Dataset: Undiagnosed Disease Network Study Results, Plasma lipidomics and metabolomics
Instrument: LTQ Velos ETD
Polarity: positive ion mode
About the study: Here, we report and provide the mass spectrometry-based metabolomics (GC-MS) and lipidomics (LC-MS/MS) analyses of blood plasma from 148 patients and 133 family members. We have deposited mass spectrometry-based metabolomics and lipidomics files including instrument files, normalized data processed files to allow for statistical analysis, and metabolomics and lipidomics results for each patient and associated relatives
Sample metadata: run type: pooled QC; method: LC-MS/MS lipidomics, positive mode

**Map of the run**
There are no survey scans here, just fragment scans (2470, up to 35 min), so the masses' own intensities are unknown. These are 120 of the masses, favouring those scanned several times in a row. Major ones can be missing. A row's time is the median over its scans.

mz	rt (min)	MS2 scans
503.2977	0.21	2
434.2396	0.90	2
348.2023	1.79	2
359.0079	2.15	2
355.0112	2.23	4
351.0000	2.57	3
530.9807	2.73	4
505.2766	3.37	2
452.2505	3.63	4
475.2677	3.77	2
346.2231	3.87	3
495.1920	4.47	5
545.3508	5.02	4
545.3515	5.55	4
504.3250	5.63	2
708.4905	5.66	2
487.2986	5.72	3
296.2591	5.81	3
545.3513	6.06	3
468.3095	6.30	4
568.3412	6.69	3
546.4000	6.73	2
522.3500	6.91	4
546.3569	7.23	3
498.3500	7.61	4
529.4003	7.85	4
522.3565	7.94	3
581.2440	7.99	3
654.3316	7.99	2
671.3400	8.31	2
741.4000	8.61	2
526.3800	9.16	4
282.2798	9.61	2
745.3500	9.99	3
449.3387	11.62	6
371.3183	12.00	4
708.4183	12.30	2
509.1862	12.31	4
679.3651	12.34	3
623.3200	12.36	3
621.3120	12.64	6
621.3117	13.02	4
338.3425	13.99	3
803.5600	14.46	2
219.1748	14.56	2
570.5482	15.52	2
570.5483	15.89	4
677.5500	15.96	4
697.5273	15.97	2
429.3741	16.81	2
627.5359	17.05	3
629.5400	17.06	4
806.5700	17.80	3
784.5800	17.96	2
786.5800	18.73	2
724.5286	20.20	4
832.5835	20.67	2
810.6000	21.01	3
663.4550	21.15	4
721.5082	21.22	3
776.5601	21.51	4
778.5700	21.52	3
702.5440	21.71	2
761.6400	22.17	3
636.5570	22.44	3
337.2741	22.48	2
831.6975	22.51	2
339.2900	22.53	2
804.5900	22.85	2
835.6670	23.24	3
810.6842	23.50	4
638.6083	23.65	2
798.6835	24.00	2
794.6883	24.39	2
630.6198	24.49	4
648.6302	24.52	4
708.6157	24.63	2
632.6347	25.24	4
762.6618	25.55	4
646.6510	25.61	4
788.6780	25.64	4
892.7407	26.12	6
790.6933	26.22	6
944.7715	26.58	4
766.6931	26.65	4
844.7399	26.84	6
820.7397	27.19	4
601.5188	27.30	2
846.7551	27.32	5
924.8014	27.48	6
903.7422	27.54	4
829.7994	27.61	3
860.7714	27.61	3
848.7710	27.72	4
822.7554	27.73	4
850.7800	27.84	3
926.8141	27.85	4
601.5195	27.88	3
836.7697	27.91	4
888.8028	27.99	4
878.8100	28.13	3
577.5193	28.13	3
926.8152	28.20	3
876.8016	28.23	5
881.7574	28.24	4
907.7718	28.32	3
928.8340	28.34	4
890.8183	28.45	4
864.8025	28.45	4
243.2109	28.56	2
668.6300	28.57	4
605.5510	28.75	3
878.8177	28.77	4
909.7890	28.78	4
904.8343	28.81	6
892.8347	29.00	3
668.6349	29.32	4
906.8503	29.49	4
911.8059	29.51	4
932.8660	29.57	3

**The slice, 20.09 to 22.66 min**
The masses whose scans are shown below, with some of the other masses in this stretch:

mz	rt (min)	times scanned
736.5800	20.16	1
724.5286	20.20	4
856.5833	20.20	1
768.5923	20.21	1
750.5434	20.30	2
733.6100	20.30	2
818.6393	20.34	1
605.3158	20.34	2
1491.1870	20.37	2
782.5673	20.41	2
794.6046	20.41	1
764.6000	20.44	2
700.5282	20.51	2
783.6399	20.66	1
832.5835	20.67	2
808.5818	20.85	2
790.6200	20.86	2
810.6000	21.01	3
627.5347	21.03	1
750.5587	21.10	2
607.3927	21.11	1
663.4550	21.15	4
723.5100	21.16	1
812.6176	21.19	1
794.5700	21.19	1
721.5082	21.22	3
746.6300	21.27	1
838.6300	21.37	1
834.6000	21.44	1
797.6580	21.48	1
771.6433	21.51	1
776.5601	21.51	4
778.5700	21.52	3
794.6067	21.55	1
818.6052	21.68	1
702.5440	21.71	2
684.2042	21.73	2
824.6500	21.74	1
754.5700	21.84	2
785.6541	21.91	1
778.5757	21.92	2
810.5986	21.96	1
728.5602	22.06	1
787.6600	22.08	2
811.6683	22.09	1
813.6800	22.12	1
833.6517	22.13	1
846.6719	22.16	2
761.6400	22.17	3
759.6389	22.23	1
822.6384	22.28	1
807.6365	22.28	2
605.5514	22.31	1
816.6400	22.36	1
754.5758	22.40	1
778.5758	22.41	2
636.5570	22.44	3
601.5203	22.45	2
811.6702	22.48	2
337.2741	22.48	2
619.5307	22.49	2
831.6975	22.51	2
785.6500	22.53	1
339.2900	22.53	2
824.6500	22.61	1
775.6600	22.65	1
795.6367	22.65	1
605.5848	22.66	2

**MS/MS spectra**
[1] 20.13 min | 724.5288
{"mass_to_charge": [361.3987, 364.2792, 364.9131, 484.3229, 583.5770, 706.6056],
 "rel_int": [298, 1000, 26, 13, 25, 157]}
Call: A weak lead: PE 36:3, C41H76NO8P, [M+H-H2O]+. This scan alone may not settle the call.

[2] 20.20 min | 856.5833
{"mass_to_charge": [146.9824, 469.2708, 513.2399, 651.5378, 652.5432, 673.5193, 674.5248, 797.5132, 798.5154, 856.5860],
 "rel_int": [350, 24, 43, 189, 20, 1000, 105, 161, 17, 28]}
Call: A weak lead: PC 40:6, C48H84NO8P, [M+Na]+.
Peak formulas, by exact mass:
- 146.9824 C2H5NaO4P+
- 513.2399 C27H39NaO6P+
- 651.5378 C43H71O4+
- 797.5132 C45H75NaO8P+ loss of C3H9N
- 856.5860 C48H84NNaO8P+ (precursor)

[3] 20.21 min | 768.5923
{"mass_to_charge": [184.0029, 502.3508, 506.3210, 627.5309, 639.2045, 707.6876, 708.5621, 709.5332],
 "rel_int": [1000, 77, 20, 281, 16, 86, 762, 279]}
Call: Probably PC O-36:4, C44H83NO7P, as [M]+. This scan alone may not settle the call.

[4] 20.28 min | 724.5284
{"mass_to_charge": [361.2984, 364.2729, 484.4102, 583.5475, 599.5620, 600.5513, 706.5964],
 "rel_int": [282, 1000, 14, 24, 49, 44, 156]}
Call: Tentative composition C41H75NO7P+.
Peak formulas, by exact mass:
- 361.2984 C23H39NO2+•

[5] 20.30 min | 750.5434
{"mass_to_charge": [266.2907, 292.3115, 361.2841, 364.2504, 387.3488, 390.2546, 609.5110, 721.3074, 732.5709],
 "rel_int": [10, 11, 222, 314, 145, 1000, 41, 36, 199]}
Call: Tentative composition C43H77NO7P+. This scan alone may not settle the call.
Peak formulas, by exact mass:
- 364.2504 C21H34NO4+
- 387.3488 C23H47O4+

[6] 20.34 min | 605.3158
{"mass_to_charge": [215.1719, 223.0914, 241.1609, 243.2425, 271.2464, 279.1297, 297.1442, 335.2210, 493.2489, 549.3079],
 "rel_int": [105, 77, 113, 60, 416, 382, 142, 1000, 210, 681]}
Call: Ion formula C33H51O6P2+; adduct and structure open. This scan alone may not settle the call.

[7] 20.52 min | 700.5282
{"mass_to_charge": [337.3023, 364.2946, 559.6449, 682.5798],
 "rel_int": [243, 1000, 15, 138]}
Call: Ion formula C39H75NO7P+; adduct and structure open. This scan alone may not settle the call.

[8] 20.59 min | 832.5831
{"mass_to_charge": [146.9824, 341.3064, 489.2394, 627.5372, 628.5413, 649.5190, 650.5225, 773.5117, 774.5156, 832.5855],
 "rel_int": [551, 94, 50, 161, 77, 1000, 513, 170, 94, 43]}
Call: Tentative composition C46H84NNaO8P+.
Peak formulas, by exact mass:
- 146.9824 C2H5NaO4P+
- 341.3064 C21H41O3+
- 489.2394 C25H39NaO6P+
- 627.5372 C41H71O4+
- 773.5117 C43H75NaO8P+ loss of C3H9N
- 832.5855 C46H84NNaO8P+ (precursor)

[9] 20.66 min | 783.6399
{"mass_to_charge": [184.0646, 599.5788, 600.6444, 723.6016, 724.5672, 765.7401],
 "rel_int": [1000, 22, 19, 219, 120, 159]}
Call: A weak lead: SM 40:3;O2, C45H87N2O6P, [M+H]+. This scan alone may not settle the call.
Peak formulas, by exact mass:
- 724.5672 C42H79NO6P+ loss of C3H9N

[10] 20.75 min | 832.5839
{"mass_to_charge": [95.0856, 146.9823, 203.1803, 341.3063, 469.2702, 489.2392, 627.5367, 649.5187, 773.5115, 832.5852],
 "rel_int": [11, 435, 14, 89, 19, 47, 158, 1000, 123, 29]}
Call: A weak lead: PC 38:4, C46H84NO8P, [M+Na]+.
Peak formulas, by exact mass:
- 146.9823 C2H5NaO4P+
- 341.3063 C21H41O3+
- 489.2392 C25H39NaO6P+
- 773.5115 C43H75NaO8P+ loss of C3H9N
- 832.5852 C46H84NNaO8P+ (precursor)

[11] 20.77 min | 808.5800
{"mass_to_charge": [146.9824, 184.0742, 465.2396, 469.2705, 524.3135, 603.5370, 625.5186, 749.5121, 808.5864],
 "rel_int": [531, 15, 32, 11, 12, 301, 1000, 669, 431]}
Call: Tentative composition C44H84NNaO8P+. Likely class: Glycerophospholipids.
Peak formulas, by exact mass:
- 146.9824 C2H5NaO4P+
- 603.5370 C39H71O4+
- 749.5121 C41H75NaO8P+ loss of C3H9N
- 808.5864 C44H84NNaO8P+ (precursor)

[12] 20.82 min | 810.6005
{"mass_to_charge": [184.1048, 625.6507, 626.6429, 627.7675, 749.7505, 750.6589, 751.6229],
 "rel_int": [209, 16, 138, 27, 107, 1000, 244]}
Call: Tentative composition C46H85NO8P+. Some main peaks are unassigned, so the spectrum may be mixed.

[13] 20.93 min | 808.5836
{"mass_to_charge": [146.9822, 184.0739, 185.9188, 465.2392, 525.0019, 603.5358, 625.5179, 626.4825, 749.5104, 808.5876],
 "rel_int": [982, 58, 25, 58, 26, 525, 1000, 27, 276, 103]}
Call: Tentative composition C44H84NNaO8P+.
Peak formulas, by exact mass:
- 146.9822 C2H5NaO4P+
- 465.2392 C23H39NaO6P+
- 749.5104 C41H75NaO8P+ loss of C3H9N
- 808.5876 C44H84NNaO8P+ (precursor)

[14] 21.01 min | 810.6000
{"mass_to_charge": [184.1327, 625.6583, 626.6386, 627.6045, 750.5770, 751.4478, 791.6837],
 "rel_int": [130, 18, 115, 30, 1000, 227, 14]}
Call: Ion formula C46H85NO8P+; adduct and structure open. This scan alone may not settle the call.

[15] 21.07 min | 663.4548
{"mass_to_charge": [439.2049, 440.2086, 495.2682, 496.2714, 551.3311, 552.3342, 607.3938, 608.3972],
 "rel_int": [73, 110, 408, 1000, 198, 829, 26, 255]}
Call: [M+H]+ of C42H63O4P, probably Tris(2,4-di-tert-butylphenyl)phosphate, CC(C)(C)c1ccc(OP(=O)(Oc2ccc(C(C)(C)C)cc2C(C)(C)C)Oc2ccc(C(C)(C)C)cc2C(C)(C)C)c(C(C)(C)C)c1.

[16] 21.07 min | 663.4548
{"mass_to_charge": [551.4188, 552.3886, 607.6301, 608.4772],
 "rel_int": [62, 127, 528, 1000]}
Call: Ion formula C42H64O4P+; adduct and structure open. This scan alone may not settle the call.

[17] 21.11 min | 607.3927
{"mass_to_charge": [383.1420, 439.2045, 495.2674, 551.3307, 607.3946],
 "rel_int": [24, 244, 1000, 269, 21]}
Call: Likely formula C38H55O4P ([M+H]+, ion C38H56O4P+). Likely class: Organic phosphoric acids and derivatives.
Peak formulas, by exact mass:
- 439.2045 C26H32O4P+ loss of C12H24
- 495.2674 C30H40O4P+ loss of C8H16
- 551.3307 C34H48O4P+ loss of C4H8
- 607.3946 C38H56O4P+ (precursor)
Structure candidates for C38H55O4P [M+H]+, most likely first:
- CC(C)(C)c1ccc(OP(=O)(Oc2ccc(C(C)(C)C)cc2C(C)(C)C)Oc2ccc(C(C)(C)C)cc2C(C)(C)C)cc1 (in silico) 0.16
- (2-tert-butylphenyl) bis(2,4-ditert-butylphenyl) phosphate, CC(C)(C)c1ccc(OP(=O)(Oc2ccccc2C(C)(C)C)Oc2ccc(C(C)(C)C)cc2C(C)(C)C)c(C(C)(C)C)c1 0.04
- something else 0.80

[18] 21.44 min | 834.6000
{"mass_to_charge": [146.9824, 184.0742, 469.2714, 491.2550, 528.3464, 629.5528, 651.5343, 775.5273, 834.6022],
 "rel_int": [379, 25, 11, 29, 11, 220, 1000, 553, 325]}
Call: Tentative composition C46H86NNaO8P+. Likely class: Glycerophospholipids.
Peak formulas, by exact mass:
- 146.9824 C2H5NaO4P+
- 775.5273 C43H77NaO8P+ loss of C3H9N
- 834.6022 C46H86NNaO8P+ (precursor)

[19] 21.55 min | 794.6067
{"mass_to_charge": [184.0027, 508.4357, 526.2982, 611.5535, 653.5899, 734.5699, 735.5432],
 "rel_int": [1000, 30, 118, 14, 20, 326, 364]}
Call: Tentative composition C46H85NO7P+. This scan alone may not settle the call.

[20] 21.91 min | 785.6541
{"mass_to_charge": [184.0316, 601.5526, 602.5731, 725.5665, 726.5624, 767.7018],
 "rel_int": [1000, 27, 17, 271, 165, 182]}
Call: Likely formula C45H89N2O6P ([M+H]+, ion C45H90N2O6P+). This scan alone may not settle the call.

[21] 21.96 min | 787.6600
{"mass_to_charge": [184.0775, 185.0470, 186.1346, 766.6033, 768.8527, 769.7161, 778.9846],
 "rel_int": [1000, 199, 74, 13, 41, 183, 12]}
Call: Tentative composition C45H90N2O6P+. What was isolated is the M+2 isotope of that ion.

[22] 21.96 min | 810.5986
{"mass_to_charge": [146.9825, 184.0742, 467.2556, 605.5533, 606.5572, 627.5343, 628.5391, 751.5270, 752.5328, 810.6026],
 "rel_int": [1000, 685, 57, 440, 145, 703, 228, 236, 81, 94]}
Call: Ion formula C44H86NNaO8P+; adduct and structure open. This scan alone may not settle the call.
Peak formulas, by exact mass:
- 146.9825 C2H5NaO4P+
- 467.2556 C23H41NaO6P+
- 605.5533 C39H73O4+
- 751.5270 C41H77NaO8P+ loss of C3H9N
- 810.6026 C44H86NNaO8P+ (precursor)

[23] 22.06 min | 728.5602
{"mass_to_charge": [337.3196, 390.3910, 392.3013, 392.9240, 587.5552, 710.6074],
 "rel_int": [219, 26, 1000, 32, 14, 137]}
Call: Tentative composition C41H79NO7P+. This scan alone may not settle the call.

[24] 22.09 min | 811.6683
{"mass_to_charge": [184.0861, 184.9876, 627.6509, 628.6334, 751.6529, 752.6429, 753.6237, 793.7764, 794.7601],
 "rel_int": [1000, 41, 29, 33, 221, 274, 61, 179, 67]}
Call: Likely formula C47H91N2O6P ([M+H]+, ion C47H92N2O6P+). This scan alone may not settle the call.
Peak formulas, by exact mass:
- 751.6529 C45H88N2O4P+ loss of C2H4O2

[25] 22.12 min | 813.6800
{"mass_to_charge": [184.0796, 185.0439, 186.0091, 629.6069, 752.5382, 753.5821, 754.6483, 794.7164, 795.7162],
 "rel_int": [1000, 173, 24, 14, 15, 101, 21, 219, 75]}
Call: Tentative composition C47H92N2O6P+. What was isolated is the M+2 isotope of that ion.

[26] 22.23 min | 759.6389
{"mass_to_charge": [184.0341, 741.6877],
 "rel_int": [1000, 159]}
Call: Ion formula C43H88N2O6P+; adduct and structure open. This scan alone may not settle the call. Some main peaks are unassigned, so the spectrum may be mixed.

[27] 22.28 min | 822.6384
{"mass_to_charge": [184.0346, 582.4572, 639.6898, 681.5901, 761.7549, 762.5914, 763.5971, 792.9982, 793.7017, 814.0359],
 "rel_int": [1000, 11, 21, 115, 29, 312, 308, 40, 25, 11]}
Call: Tentative composition C48H89NO7P+. This scan alone may not settle the call. Some main peaks are unassigned, so the spectrum may be mixed.

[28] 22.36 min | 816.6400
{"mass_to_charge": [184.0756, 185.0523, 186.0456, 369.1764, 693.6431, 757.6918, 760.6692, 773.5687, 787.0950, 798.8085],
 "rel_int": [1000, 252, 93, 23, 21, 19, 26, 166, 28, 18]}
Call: A weak lead: PC 38:2, C46H88NO8P, [M+H]+. What was isolated is the M+2 isotope of that ion.

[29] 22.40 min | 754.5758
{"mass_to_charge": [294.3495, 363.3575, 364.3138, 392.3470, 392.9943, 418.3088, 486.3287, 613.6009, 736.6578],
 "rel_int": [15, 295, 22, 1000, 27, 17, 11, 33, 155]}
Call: Ion formula C43H81NO7P+; adduct and structure open. Likely class: Glycerophospholipids. This scan alone may not settle the call.

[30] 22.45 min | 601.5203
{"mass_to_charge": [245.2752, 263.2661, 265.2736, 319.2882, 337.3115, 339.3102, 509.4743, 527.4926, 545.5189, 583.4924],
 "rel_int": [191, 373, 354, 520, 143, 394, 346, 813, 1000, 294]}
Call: Tentative composition C39H69O4+. This scan alone may not settle the call.

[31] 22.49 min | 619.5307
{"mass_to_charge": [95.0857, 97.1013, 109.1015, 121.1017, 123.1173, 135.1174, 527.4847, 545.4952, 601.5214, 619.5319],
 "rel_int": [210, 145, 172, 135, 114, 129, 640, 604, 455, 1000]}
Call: Likely formula C39H70O5 ([M+H]+, ion C39H71O5+).
Peak formulas, by exact mass:
- 95.0857 C7H11+
- 97.1013 C7H13+
- 109.1015 C8H13+
- 121.1017 C9H13+
- 123.1173 C9H15+
- 135.1174 C10H15+
- 527.4847 C36H63O2+ loss of C3H8O3
- 545.4952 C36H65O3+ loss of C3H6O2
- 601.5214 C39H69O4+ loss of H2O
- 619.5319 C39H71O5+ (precursor)

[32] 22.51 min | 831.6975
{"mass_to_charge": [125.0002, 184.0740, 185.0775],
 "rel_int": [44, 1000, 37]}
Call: Likely formula C47H95N2O7P ([M+H]+, ion C47H96N2O7P+).
Peak formulas, by exact mass:
- 125.0002 C2H6O4P+
- 184.0740 C5H15NO4P+

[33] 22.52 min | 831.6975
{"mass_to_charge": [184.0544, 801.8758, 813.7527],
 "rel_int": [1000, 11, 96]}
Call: Tentative composition C47H96N2O7P+. This scan alone may not settle the call.

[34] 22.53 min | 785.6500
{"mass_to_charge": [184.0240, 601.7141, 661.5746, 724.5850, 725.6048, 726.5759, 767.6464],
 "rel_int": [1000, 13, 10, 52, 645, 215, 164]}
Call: Tentative composition C45H90N2O6P+.

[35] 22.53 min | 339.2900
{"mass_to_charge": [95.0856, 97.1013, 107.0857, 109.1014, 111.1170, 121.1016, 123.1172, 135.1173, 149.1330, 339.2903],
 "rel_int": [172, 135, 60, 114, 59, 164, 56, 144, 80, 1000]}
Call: Likely formula C21H40O4 ([M+H-H2O]+, ion C21H39O3+).
Peak formulas, by exact mass:
- 95.0856 C7H11+
- 97.1013 C7H13+
- 107.0857 C8H11+
- 109.1014 C8H13+
- 111.1170 C8H15+
- 121.1016 C9H13+
- 123.1172 C9H15+
- 135.1173 C10H15+
- 149.1330 C11H17+ loss of C10H22O3
- 339.2903 C21H39O3+ (precursor)

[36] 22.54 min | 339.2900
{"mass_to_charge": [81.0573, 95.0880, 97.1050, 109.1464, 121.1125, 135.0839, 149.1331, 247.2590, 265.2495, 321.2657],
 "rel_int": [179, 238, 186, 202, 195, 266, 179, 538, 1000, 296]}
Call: Tentative composition C21H39O3+. This scan alone may not settle the call.

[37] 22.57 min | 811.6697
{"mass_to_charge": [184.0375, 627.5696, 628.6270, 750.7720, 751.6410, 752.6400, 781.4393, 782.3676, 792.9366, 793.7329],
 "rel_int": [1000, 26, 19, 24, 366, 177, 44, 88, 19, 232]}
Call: Probably SM 42:3;O2, C47H91N2O6P, as [M+H]+. This scan alone may not settle the call.
Peak formulas, by exact mass:
- 184.0375 C4H11NO5P+
- 751.6410 C46H88O5P+ loss of CH4N2O

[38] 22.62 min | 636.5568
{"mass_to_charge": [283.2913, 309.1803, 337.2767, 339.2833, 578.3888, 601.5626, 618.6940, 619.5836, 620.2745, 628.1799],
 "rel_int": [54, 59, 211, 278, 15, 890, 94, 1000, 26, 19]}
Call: Comes out with scan 31, and the two masses fit one molecule, C39H70O5, as [M+H]+ there and [M+NH4]+ here. The ion is then C39H74NO5+.

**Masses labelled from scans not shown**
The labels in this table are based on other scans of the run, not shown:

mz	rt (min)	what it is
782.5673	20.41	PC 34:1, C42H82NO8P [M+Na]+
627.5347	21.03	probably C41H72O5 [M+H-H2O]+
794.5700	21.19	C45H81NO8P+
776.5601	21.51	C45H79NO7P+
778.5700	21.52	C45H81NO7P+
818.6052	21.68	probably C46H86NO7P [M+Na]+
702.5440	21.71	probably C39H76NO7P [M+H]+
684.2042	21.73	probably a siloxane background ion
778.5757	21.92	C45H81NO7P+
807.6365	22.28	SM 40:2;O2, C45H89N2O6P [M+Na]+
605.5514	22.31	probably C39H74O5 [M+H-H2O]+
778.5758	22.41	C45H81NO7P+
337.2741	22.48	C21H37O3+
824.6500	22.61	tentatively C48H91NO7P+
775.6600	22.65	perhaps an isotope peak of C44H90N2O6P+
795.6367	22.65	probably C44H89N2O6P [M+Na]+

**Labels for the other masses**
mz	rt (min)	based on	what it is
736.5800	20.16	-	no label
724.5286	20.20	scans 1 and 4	tentatively PE 36:3, C41H76NO8P [M+H-H2O]+
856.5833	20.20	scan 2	tentatively PC 40:6, C48H84NO8P [M+Na]+
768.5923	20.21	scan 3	likely PC O-36:4, C44H83NO7P [M]+
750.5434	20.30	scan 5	tentatively C43H77NO7P+
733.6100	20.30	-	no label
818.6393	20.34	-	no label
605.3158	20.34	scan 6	probably C33H51O6P2+
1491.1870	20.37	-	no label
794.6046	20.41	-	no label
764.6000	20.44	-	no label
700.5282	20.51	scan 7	probably C39H75NO7P+
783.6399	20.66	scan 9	tentatively SM 40:3;O2, C45H87N2O6P [M+H]+
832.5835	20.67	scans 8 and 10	tentatively PC 38:4, C46H84NO8P [M+Na]+
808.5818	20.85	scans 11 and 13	tentatively C44H84NNaO8P+
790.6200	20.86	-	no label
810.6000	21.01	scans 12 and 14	tentatively C46H85NO8P+ (the spectrum may be mixed)
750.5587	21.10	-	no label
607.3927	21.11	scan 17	probably C38H55O4P [M+H]+
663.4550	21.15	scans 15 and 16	likely Tris(2,4-di-tert-butylphenyl)phosphate, C42H63O4P [M+H]+, usually a lab contaminant
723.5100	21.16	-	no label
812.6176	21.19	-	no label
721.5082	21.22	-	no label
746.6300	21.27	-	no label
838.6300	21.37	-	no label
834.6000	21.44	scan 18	tentatively C46H86NNaO8P+
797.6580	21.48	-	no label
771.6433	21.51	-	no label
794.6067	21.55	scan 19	tentatively C46H85NO7P+
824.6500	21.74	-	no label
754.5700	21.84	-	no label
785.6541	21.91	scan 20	probably C45H89N2O6P [M+H]+
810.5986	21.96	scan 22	probably C44H86NNaO8P+
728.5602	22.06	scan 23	tentatively C41H79NO7P+
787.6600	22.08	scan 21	perhaps an isotope peak of C45H90N2O6P+
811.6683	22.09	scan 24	probably C47H91N2O6P [M+H]+
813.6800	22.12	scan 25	perhaps an isotope peak of C47H92N2O6P+
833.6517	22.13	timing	probably [M+Na]+ of the molecule that gives 811.6683 (C47H91N2O6P)
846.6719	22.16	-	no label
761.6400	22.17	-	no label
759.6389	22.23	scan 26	probably C43H88N2O6P+ (the spectrum may be mixed)
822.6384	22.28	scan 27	tentatively C48H89NO7P+ (the spectrum may be mixed)
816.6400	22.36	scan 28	perhaps an isotope peak of C46H89NO8P+
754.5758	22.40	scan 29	probably C43H81NO7P+
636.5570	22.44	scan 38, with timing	probably [M+NH4]+ of the molecule that gives 619.5307 (C39H70O5)
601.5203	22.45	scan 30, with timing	probably [M+H-H2O]+ of the molecule that gives 619.5307 (C39H70O5)
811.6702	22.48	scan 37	likely SM 42:3;O2, C47H91N2O6P [M+H]+
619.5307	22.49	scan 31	probably C39H70O5 [M+H]+
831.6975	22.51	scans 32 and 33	probably C47H95N2O7P [M+H]+
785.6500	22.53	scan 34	tentatively C45H90N2O6P+
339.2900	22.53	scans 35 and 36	probably C21H40O4 [M+H-H2O]+
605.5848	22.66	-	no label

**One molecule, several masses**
- At 22.09 min, 2 masses probably come from one molecule, C47H91N2O6P: 811.6683 [M+H]+ and 833.6517 [M+Na]+.
- At 22.49 min, 3 masses probably come from one molecule, C39H70O5: 619.5307 [M+H]+, 636.5570 [M+NH4]+ and 601.5203 [M+H-H2O]+.